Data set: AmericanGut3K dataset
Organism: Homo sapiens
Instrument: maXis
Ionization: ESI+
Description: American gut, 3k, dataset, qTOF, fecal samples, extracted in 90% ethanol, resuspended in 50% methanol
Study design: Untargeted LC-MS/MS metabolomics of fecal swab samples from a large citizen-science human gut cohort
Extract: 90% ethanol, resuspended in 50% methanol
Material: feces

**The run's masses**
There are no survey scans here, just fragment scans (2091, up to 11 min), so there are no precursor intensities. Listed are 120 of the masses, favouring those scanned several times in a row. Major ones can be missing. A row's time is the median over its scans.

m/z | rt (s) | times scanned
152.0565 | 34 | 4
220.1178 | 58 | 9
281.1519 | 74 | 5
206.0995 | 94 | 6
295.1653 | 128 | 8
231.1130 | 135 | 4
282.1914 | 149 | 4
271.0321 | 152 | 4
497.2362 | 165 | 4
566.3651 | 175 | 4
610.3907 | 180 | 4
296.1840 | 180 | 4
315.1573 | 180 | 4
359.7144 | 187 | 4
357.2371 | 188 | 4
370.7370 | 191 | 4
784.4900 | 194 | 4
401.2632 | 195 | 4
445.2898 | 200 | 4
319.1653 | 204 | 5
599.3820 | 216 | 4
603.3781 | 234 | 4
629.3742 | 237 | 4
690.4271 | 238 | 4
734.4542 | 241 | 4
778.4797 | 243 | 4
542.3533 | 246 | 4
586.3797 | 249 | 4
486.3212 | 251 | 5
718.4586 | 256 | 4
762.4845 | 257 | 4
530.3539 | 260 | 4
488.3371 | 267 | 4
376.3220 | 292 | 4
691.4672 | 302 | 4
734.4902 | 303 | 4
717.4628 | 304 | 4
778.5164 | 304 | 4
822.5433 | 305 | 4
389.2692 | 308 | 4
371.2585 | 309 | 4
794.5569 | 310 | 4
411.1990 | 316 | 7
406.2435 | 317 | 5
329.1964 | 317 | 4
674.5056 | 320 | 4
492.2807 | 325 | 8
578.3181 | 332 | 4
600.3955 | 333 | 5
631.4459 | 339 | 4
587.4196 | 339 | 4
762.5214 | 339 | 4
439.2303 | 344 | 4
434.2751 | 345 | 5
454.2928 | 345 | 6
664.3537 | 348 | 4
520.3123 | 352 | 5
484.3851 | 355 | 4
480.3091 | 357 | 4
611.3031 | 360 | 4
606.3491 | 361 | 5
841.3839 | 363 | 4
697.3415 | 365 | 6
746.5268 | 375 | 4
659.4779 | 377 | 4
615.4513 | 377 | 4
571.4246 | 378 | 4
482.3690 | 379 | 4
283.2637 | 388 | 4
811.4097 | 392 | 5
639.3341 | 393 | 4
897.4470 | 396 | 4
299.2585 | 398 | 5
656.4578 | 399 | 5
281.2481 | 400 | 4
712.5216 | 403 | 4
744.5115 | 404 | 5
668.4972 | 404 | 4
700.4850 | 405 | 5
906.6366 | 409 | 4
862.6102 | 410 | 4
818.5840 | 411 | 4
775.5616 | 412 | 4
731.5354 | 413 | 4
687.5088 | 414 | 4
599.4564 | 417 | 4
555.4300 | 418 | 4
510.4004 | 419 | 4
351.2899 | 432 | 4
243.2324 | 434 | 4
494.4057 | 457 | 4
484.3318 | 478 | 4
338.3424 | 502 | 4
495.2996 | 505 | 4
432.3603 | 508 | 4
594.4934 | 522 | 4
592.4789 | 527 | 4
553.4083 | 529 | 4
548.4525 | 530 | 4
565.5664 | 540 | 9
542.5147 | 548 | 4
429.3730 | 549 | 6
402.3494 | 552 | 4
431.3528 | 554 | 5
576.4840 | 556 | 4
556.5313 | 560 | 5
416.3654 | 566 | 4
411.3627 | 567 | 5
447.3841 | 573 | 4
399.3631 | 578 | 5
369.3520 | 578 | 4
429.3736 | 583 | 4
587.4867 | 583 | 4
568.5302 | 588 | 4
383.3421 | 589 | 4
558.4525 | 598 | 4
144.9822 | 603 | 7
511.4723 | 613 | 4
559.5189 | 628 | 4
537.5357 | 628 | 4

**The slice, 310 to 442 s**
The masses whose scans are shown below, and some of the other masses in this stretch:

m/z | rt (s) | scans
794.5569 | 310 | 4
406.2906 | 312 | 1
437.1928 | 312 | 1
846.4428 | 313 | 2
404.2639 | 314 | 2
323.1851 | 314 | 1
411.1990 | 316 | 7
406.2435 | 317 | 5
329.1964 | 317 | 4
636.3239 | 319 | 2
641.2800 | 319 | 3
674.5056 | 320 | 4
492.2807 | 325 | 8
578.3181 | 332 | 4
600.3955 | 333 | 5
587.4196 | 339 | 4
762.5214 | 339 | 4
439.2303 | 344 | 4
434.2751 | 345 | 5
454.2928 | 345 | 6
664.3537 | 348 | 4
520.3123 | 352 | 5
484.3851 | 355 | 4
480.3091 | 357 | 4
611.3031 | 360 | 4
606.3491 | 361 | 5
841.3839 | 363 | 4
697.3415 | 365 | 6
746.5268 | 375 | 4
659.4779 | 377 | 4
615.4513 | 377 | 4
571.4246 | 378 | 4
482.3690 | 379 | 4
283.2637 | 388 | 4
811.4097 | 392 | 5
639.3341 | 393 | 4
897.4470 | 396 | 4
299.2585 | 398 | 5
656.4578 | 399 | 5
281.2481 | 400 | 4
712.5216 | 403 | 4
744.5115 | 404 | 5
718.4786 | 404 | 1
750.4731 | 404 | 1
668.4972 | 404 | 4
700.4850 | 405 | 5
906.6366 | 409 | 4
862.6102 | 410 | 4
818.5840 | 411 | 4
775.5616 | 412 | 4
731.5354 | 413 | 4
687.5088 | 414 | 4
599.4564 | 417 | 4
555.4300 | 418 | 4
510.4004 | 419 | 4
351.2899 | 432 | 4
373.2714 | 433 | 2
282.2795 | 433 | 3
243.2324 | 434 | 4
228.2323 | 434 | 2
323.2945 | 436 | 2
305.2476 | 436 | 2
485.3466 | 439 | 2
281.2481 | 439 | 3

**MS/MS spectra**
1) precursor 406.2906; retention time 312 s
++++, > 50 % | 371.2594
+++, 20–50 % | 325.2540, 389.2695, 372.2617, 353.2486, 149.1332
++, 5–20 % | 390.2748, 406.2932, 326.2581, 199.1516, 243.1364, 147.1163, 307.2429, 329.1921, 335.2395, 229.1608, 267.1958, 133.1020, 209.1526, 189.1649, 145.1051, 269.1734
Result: Small ions: 149.1332 C11H17+, 147.1163 C11H15+.

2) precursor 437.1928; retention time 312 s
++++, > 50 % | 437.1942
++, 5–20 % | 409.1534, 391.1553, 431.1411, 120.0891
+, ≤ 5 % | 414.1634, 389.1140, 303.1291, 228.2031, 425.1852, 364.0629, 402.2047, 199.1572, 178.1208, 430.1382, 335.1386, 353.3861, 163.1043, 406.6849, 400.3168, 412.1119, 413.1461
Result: Best ion formula, uncertain: C24H30NaO6+.

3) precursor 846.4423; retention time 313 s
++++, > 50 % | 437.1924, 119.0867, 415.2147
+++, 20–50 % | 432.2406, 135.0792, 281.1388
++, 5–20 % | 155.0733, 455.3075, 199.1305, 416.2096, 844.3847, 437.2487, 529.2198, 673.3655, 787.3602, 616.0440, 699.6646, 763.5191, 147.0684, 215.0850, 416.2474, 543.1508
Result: Best ion formula, uncertain: C48H64NO12+. This ion alone may not settle the call. (p = 0.68).
Assigned peaks: 135.0792 = C9H11O+; 147.0684 = C9H9NO+•; 155.0733 = C11H9N+•; 215.0850 = C17H11+; 281.1388 = C15H21O5+; 415.2147 = C17H35O11+; 416.2096 = C16H34NO11+; 416.2474 = C17H38NO10+; 432.2406 = C17H38NO11+; 437.1924 = C26H29O6+; 437.2487 = C31H33O2+; 529.2198 = C32H33O7+

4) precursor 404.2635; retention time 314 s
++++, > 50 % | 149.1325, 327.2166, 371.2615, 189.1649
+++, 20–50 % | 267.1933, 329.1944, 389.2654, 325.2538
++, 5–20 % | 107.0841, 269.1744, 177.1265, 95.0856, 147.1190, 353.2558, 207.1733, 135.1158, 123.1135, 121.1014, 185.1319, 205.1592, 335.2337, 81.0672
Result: Likely formula C20H34O7 ([M+NH4]+, ion C20H38NO7+). (p = 0.77).
Assigned peaks: 95.0856 = C7H11+; 121.1014 = C9H13+; 135.1158 = C10H15+; 149.1325 = C11H17+; 177.1265 = C12H17O+; 185.1319 = C14H17+; 205.1592 = C14H21O+; 207.1733 = C14H23O+ (C6H15NO6 lost); 267.1933 = C16H27O3+ (C4H11NO4 lost); 269.1744 = C15H25O4+ (C5H13NO3 lost); 327.2166 = C18H31O5+ (C2H7NO2 lost); 329.1944 = C17H29O6+ (C3H9NO lost)

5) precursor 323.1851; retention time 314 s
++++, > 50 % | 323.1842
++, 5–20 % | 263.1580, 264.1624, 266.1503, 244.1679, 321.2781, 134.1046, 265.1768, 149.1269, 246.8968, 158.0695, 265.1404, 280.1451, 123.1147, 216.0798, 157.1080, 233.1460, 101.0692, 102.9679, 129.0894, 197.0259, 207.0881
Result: Best ion formula, uncertain: C16H28NaO5+. A better scan would help confirm this.

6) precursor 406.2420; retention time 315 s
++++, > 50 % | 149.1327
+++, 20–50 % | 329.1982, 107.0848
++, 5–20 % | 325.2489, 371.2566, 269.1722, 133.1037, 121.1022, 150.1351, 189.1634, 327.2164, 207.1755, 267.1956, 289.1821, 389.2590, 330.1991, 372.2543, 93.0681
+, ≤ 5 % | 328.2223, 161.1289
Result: Best ion formula, uncertain: C19H36NO8+. A better scan would help confirm this. (p = 0.89).
Assigned peaks: 107.0848 = C8H11+; 149.1327 = C11H17+; 189.1634 = C14H21+; 267.1956 = C16H27O3+ (C3H9NO5 lost); 327.2164 = C18H31O5+ (CH5NO3 lost)

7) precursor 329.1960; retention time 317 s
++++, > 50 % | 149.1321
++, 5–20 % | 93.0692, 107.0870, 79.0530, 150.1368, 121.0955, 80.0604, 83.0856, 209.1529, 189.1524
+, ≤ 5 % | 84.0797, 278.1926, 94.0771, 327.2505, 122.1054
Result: Likely formula C17H28O6 ([M+H]+, ion C17H29O6+). A better scan would help confirm this. (p = 0.73).
Assigned peaks: 79.0530 = C6H7+; 83.0856 = C6H11+; 93.0692 = C7H9+; 149.1321 = C11H17+ (C6H12O6 lost); 209.1529 = C13H21O2+ (C4H8O4 lost)

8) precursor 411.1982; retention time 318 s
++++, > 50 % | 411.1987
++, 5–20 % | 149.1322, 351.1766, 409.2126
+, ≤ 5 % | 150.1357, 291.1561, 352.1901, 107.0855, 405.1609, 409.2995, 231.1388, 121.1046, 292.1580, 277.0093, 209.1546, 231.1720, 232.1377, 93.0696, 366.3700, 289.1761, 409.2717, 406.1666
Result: Best ion formula, uncertain: C19H32NaO8+. A better scan would help confirm this. (p = 0.82).
Assigned peaks: 93.0696 = C7H9+; 107.0855 = C8H11+; 149.1322 = C11H17+; 231.1720 = C14H24NaO+ (C5H8O7 lost); 289.1761 = C16H26NaO3+ (C3H6O5 lost); 291.1561 = C15H24NaO4+ (C4H8O4 lost); 351.1766 = C17H28NaO6+ (C2H4O2 lost); 411.1987 = C19H32NaO8+ (precursor)

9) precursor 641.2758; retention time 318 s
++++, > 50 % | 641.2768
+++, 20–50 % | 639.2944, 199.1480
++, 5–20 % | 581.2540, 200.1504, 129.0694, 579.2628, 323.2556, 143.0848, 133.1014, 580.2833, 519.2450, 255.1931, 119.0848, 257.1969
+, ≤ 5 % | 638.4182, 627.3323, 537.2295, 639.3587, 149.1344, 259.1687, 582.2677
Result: Neutral losses: C2H4O2 to 581.2540. Small ions: 143.0848 C11H11+, 129.0694 C10H9+, 119.0848 C9H11+.

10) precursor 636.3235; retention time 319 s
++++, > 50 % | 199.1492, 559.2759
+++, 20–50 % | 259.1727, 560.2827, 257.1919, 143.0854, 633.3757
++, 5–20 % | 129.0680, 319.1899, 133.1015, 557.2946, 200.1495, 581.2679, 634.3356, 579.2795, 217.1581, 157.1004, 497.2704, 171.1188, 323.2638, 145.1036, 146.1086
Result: Small ions: 157.1004 C12H13+, 143.0854 C11H11+.

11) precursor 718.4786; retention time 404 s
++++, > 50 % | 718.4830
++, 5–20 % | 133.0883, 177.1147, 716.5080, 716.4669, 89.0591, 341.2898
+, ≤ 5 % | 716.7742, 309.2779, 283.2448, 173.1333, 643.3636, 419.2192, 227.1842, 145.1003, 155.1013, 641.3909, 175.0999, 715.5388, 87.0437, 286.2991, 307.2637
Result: Small ions: 145.1003 C11H13+, 89.0591 C4H9O2+, 87.0437 C4H7O2+.

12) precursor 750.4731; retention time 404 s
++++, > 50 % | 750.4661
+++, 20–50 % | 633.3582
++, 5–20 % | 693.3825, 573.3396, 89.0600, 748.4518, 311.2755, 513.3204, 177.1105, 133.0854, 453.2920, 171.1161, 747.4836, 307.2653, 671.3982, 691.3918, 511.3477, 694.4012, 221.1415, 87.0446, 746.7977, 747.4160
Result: Small ions: 171.1161 C13H15+, 89.0600 C4H9O2+, 87.0446 C4H7O2+.

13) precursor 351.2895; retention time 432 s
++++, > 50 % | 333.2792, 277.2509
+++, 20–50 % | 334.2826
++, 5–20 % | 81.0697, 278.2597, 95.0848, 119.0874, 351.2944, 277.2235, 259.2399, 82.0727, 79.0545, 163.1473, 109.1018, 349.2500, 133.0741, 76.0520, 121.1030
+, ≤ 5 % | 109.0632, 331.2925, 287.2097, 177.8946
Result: Tentatively the lipid MG O-19:4 (C22H38O3, [M+H]+). (p = 0.50).
Assigned peaks: 79.0545 = C6H7+; 81.0697 = C6H9+; 95.0848 = C7H11+; 109.1018 = C8H13+; 163.1473 = C12H19+ (C10H20O3 lost); 259.2399 = C19H31+ (C3H8O3 lost); 277.2509 = C19H33O+ (C3H6O2 lost); 333.2792 = C22H37O2+ (H2O lost)

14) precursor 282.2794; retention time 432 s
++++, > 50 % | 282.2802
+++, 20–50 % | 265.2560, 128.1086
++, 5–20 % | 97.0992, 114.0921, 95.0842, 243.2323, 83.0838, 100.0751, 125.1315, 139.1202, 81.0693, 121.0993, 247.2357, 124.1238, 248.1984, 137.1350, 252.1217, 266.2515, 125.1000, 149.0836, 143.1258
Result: The ion is C18H36NO+.

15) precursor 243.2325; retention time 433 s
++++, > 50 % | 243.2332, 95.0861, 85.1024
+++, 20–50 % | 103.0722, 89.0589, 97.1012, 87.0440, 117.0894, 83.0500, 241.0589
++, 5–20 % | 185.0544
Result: Tentatively Pentadecanoic acid, CCCCCCCCCCCCCCC(=O)O or a related isomer (C15H30O2, [M+H]+). (p = 0.69).
Assigned peaks: 83.0500 = C5H7O+; 87.0440 = C4H7O2+ (C11H24 lost); 95.0861 = C7H11+; 97.1012 = C7H13+ (C8H18O2 lost); 243.2332 = C15H31O2+ (precursor)

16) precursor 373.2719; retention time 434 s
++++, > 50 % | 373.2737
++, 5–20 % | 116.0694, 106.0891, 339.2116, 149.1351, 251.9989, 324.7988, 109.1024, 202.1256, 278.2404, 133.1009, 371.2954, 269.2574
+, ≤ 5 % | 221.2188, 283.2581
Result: Elutes with scan 13, and the two masses fit one molecule, C22H38O3, as [M+H]+ there and [M+Na]+ here. Going by this scan only: Best ion formula, uncertain: C24H37O3+. A better scan would help confirm this.

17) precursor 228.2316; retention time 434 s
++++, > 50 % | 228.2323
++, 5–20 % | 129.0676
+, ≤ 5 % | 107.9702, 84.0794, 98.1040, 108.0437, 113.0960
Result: The ion is C14H30NO+. A better scan would help confirm this.

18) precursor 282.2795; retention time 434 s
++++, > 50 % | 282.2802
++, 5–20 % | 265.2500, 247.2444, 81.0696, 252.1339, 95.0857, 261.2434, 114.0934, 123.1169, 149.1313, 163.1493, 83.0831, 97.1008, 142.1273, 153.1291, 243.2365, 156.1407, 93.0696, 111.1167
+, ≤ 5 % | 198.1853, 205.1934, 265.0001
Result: The ion is C18H36NO+.

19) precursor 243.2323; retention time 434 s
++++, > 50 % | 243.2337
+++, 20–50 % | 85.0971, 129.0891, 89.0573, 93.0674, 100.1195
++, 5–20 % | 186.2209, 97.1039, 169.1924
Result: Best ion formula, uncertain: C15H31O2+.

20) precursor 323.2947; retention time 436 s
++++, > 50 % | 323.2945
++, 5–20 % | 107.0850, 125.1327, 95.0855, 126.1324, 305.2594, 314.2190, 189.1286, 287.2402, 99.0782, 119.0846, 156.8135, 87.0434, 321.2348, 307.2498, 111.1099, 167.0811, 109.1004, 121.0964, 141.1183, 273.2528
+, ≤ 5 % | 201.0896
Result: Best ion formula, uncertain: C21H39O2+.

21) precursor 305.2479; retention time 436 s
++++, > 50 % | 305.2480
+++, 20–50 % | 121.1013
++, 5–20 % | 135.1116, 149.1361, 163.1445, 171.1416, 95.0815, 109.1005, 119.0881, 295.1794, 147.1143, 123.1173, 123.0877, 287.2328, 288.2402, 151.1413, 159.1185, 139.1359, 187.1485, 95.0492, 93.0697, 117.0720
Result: The ion is C20H33O2+.

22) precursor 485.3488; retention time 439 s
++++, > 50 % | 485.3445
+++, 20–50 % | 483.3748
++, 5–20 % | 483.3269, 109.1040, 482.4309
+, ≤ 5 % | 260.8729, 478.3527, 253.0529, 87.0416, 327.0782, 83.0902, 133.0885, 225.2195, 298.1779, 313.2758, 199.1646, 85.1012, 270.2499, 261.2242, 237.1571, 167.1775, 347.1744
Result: Best ion formula, uncertain: C27H49O7+. A better scan would help confirm this.

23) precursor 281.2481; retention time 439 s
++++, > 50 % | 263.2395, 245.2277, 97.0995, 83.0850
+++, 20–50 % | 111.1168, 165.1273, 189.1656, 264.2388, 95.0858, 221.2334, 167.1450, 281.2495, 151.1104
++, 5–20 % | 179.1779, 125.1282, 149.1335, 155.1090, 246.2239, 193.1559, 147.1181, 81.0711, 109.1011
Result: The ion is C18H33O2+. A better scan would help confirm this.

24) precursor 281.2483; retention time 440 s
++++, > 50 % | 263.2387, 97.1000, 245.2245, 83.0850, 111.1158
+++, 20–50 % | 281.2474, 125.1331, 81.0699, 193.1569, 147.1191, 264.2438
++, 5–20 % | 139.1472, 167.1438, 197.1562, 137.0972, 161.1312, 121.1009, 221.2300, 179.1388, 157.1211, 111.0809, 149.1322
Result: Likely formula C18H32O2 ([M+H]+, ion C18H33O2+). (p = 0.80). Class: Fatty Acyls.
Assigned peaks: 81.0699 = C6H9+; 83.0850 = C6H11+ (C12H22O2 lost); 97.1000 = C7H13+ (C11H20O2 lost); 111.0809 = C7H11O+ (C11H22O lost); 111.1158 = C8H15+ (C10H18O2 lost); 121.1009 = C9H13+ (C9H20O2 lost); 125.1331 = C9H17+ (C9H16O2 lost); 139.1472 = C10H19+ (C8H14O2 lost); 149.1322 = C11H17+ (C7H16O2 lost); 157.1211 = C9H17O2+ (C9H16 lost); 245.2245 = C18H29+ (2 H2O lost); 281.2474 = C18H33O2+ (precursor)

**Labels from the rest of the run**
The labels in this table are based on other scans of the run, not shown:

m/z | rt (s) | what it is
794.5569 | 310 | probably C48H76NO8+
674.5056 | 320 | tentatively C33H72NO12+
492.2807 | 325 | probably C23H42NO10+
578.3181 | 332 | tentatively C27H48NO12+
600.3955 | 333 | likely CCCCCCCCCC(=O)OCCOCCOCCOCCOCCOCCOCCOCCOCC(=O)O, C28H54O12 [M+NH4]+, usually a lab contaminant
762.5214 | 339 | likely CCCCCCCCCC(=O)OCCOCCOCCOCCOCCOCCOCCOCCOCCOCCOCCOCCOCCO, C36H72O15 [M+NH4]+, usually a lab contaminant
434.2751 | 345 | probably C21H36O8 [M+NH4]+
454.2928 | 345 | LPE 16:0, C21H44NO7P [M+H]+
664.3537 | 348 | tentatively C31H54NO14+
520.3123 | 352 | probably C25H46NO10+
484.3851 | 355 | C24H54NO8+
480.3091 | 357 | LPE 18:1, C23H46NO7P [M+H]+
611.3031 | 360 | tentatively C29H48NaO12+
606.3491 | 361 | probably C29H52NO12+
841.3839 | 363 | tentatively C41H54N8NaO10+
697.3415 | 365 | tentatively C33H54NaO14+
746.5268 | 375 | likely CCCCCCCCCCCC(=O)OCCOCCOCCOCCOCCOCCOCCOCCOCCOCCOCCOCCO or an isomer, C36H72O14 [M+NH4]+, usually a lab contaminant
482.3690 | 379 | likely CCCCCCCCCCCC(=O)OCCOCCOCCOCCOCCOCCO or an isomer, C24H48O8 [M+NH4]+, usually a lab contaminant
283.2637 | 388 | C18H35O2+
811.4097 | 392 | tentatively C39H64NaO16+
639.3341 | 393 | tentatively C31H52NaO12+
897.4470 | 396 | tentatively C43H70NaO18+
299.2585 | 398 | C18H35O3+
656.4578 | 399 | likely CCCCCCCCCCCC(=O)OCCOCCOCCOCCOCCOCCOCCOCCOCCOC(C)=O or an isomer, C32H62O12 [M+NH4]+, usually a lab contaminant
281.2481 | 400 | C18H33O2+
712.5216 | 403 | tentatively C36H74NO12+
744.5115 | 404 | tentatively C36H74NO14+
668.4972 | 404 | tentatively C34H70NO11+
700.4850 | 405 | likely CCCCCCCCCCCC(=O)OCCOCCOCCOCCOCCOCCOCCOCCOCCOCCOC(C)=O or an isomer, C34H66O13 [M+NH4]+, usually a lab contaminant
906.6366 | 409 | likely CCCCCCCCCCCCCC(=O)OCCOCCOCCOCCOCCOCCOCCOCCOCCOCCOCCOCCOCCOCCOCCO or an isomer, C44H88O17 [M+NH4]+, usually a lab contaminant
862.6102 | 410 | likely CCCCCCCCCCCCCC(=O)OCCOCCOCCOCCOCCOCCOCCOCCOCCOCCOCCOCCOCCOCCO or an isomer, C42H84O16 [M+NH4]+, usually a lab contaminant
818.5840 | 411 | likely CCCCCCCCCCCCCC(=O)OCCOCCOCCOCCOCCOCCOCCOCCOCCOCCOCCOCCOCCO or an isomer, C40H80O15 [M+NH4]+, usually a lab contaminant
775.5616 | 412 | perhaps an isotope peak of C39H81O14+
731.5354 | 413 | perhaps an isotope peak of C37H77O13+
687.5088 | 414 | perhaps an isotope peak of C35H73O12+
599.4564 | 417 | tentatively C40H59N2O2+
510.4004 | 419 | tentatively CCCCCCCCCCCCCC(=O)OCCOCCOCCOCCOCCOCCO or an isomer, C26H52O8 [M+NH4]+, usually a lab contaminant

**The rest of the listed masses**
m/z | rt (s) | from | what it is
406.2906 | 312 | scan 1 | unassigned
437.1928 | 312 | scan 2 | tentatively C24H30NaO6+
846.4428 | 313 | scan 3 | tentatively C48H64NO12+
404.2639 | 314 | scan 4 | probably C20H34O7 [M+NH4]+
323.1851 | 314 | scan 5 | tentatively C16H28NaO5+
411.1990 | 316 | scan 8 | tentatively C19H32NaO8+
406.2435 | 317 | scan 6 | tentatively C19H36NO8+
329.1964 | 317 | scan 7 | probably C17H28O6 [M+H]+
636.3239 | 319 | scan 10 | unassigned
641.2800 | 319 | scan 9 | unassigned
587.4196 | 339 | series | probably a PEG-type polymer or detergent, one of a series with steps of C2H4O
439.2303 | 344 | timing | probably [M+Na]+ of the molecule that gives 434.2751 (C21H36O8)
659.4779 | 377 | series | probably a PEG-type polymer or detergent, one of a series with steps of C2H4O
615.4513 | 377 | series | probably a PEG-type polymer or detergent, one of a series with steps of C2H4O
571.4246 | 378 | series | probably a PEG-type polymer or detergent, one of a series with steps of C2H4O
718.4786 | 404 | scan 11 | unassigned
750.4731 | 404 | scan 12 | unassigned
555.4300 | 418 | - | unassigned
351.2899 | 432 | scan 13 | tentatively MG O-19:4, C22H38O3 [M+H]+
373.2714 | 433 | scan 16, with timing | tentatively C24H37O3+, though it may just be [M+Na]+ of the molecule that gives 351.2899 (tentatively MG O-19:4)
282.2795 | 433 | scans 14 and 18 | probably C18H36NO+
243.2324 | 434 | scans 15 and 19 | tentatively Pentadecanoic acid or an isomer, C15H30O2 [M+H]+
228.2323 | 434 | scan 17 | probably C14H30NO+
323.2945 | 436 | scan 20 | tentatively C21H39O2+
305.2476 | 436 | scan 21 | probably C20H33O2+
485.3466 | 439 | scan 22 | tentatively C27H49O7+
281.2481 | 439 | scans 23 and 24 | probably C18H32O2 [M+H]+

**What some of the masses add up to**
- At 345 s, 2 masses probably come from one molecule, C21H36O8: 434.2751 [M+NH4]+ and 439.2303 [M+Na]+.